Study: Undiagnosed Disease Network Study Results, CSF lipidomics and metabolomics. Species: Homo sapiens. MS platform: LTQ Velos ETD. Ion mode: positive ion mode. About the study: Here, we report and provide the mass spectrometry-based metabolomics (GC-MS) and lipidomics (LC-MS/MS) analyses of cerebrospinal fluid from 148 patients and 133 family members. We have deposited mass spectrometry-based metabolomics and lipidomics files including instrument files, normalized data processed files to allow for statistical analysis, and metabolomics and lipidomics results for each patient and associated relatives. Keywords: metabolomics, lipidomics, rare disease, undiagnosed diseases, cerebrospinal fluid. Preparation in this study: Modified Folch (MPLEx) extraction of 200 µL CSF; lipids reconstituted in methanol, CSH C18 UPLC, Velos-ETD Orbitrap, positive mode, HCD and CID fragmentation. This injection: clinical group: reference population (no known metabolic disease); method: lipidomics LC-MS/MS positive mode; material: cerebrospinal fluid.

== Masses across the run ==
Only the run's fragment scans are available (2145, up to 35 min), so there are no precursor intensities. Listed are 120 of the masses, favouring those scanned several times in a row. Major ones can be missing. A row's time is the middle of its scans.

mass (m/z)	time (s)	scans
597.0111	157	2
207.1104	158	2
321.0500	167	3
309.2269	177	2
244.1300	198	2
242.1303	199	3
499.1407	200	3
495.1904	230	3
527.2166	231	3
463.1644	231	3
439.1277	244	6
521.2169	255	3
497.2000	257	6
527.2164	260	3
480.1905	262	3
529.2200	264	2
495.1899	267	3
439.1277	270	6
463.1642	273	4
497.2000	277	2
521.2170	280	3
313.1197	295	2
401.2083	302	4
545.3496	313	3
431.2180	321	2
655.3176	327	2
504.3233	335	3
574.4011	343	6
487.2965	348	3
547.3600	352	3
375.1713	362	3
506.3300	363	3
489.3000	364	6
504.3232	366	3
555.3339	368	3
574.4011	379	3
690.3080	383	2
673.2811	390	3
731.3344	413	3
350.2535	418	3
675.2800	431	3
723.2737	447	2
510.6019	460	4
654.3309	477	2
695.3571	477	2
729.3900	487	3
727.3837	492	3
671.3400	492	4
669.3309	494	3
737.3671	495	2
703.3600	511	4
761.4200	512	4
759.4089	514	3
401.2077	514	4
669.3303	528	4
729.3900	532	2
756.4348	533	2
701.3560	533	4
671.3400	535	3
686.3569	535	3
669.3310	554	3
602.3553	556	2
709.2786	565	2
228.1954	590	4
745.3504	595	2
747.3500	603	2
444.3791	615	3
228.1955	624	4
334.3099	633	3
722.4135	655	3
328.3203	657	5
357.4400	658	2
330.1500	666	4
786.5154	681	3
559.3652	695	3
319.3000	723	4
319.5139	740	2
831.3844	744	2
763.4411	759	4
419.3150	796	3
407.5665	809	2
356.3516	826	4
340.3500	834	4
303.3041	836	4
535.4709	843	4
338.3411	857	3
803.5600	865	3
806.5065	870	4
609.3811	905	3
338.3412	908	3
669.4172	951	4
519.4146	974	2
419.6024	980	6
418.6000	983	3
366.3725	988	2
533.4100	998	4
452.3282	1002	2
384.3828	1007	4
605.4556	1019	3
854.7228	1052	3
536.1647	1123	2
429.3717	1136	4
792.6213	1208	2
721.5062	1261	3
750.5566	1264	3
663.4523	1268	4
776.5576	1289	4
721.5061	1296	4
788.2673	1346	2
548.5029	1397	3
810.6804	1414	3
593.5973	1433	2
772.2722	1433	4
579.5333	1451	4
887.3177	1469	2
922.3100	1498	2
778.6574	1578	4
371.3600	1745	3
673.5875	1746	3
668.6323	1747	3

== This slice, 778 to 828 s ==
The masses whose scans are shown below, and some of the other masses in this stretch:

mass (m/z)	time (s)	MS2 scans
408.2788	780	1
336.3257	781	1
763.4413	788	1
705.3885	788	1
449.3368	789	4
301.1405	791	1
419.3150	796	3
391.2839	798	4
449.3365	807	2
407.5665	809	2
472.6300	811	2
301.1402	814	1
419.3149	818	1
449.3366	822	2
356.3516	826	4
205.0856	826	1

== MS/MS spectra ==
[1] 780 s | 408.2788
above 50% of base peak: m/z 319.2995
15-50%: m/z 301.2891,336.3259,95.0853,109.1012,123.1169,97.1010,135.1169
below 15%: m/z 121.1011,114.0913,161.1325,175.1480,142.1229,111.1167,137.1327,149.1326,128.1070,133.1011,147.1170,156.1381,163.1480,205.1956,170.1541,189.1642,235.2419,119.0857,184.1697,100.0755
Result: Small ions: 170.1541 C10H20NO+, 163.1480 C12H19+, 161.1325 C12H17+, 156.1381 C9H18NO+, 149.1326 C11H17+, 147.1170 C11H15+, 142.1229 C8H16NO+, 137.1327 C10H17+, 135.1169 C10H15+, 133.1011 C10H13+, 128.1070 C7H14NO+, 123.1169 C9H15+, 121.1011 C9H13+, 119.0857 C9H11+, 114.0913 C6H12NO+, 111.1167 C8H15+, 109.1012 C8H13+, 100.0755 C5H10NO+, 97.1010 C7H13+, 95.0853 C7H11+.

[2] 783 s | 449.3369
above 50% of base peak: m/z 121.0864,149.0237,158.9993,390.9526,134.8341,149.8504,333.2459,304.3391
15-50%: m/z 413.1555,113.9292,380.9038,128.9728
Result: Tentative composition C26H45N2O4+. A better scan would help confirm this.

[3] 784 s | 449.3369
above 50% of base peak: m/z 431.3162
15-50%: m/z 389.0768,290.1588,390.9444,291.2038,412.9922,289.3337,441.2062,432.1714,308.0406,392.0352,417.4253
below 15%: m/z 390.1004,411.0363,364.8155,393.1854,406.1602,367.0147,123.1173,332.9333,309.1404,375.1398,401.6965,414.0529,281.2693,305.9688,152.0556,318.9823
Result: Tentative composition C26H45N2O4+. A better scan would help confirm this. Much of the strong signal is not assigned to this ion.

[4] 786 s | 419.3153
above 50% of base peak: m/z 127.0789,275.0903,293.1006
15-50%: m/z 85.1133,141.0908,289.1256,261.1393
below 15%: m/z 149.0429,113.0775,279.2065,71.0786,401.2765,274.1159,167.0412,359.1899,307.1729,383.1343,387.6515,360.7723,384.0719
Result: Ion formula C26H43O4+; adduct and structure open. A better scan would help confirm this. Much of the strong signal is not assigned to this ion.

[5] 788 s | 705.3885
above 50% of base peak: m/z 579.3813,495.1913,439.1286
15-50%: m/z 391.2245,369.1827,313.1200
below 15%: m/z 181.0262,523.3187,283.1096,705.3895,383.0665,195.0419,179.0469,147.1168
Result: Tentative formulas, best first: C42H58O7P+ 0.17.

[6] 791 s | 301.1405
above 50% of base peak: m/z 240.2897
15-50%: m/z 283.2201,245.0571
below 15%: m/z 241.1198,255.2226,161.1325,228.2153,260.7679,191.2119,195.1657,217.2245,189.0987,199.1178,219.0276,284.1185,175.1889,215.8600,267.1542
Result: Tentative composition C16H22NaO4+. This ion alone may not settle the call.

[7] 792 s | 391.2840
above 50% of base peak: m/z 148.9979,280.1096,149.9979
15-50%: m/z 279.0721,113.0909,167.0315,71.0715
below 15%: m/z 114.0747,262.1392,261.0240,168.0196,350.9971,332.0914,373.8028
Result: Tentative composition C24H39O4+. A better scan would help confirm this. Much of the strong signal is not assigned to this ion.

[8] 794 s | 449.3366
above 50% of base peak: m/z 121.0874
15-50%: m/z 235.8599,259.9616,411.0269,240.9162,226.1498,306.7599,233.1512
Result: Ion formula C26H45N2O4+; adduct and structure open. A better scan would help confirm this.

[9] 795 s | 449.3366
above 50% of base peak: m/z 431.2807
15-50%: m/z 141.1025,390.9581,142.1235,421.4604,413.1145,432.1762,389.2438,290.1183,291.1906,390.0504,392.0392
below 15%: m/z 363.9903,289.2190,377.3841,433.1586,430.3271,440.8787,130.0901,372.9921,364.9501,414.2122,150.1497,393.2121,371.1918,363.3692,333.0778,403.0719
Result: Ion formula C26H45N2O4+; adduct and structure open. A better scan would help confirm this. Much of the strong signal is not assigned to this ion.

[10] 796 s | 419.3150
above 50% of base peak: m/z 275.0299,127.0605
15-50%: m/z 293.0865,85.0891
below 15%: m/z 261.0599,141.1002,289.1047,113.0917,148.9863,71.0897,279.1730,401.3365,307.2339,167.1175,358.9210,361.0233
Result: Tentative composition C26H43O4+. A better scan would help confirm this. Much of the strong signal is not assigned to this ion.

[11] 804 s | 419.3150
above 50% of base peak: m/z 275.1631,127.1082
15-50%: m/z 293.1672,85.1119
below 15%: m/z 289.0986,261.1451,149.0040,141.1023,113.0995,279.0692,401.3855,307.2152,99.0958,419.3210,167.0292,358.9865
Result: Likely formula C26H42O4 ([M+H]+, ion C26H43O4+). Much of the strong signal is not assigned to this ion.

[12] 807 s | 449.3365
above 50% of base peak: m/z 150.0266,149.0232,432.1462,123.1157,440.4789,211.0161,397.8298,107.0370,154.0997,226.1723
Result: Tentative composition C26H45N2O4+. A better scan would help confirm this.

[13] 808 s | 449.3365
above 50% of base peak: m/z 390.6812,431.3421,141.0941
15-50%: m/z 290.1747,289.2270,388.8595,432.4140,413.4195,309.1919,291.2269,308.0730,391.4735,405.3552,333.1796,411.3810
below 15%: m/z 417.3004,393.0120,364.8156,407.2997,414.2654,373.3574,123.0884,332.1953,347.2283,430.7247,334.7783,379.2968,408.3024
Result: Tentative composition C26H45N2O4+. A better scan would help confirm this. Much of the strong signal is not assigned to this ion.

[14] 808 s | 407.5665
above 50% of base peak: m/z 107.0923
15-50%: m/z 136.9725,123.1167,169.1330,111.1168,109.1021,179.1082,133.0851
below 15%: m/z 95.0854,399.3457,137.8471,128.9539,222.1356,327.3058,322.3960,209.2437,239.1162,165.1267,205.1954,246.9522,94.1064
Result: Small ions: 123.1167 C9H15+, 111.1168 C8H15+, 95.0854 C7H11+.

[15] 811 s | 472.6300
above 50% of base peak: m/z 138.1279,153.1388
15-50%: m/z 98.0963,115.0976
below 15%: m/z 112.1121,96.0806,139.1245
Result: Small ions: 153.1388 C9H17N2+, 138.1279 C9H16N+, 115.0976 C4H11N4+, 112.1121 C7H14N+, 98.0963 C6H12N+, 96.0806 C6H10N+.

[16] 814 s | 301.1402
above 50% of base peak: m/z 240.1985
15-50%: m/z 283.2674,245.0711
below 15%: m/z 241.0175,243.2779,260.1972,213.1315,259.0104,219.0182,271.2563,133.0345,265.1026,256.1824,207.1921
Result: Tentative composition C16H22NaO4+. This ion alone may not settle the call.

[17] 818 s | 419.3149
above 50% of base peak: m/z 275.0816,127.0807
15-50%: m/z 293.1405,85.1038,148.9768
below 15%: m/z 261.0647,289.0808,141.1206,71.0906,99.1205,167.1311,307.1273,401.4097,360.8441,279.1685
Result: Ion formula C26H43O4+; adduct and structure open. A better scan would help confirm this. Much of the strong signal is not assigned to this ion.

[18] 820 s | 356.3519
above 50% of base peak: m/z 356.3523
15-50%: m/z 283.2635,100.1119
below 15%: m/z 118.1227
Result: Likely 2-(diethylamino)ethyl hexadecanoate, CCCCCCCCCCCCCCCC(=O)OCCN(CC)CC or a close isomer (C22H45NO2, [M+H]+). (p = 0.75).
Annotated peaks: m/z 356.3523 precursor; m/z 283.2635 C18H35O2+ (C4H11N lost); m/z 118.1227 C6H16NO+; m/z 100.1119 C6H14N+

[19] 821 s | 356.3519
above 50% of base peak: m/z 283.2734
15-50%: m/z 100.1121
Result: Ion formula C22H46NO2+; adduct and structure open.

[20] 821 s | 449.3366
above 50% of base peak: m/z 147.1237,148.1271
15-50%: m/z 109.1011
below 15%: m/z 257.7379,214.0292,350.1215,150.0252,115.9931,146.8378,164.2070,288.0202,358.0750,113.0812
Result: Tentative composition C26H45N2O4+. A better scan would help confirm this.

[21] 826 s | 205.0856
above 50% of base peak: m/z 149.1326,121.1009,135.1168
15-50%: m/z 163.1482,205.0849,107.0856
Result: Ion formula C12H13O3+; adduct and structure open. A better scan would help confirm this.

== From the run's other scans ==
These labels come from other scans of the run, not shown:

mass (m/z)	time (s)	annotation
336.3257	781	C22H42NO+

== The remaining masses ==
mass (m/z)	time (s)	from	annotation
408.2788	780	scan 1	no label
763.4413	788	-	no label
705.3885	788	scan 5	no label
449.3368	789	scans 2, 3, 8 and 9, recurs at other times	tentatively C26H45N2O4+ (perhaps background, or a peak's tail)
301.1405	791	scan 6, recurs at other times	tentatively C16H22NaO4+ (perhaps background, or a peak's tail)
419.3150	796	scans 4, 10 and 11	probably C26H42O4 [M+H]+ (the spectrum may be mixed)
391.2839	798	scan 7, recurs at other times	tentatively C24H39O4+ (the spectrum may be mixed) (perhaps background, or a peak's tail)
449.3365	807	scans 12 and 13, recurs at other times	tentatively C26H45N2O4+ (perhaps background, or a peak's tail)
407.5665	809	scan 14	no label
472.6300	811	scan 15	no label
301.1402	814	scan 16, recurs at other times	tentatively C16H22NaO4+ (perhaps background, or a peak's tail)
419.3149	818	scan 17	probably C26H43O4+ (the spectrum may be mixed)
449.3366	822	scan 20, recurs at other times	tentatively C26H45N2O4+ (perhaps background, or a peak's tail)
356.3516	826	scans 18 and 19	likely 2-(diethylamino)ethyl hexadecanoate or an isomer, C22H45NO2 [M+H]+, usually a lab contaminant
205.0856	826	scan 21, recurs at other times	probably C12H13O3+ (perhaps background, or a peak's tail)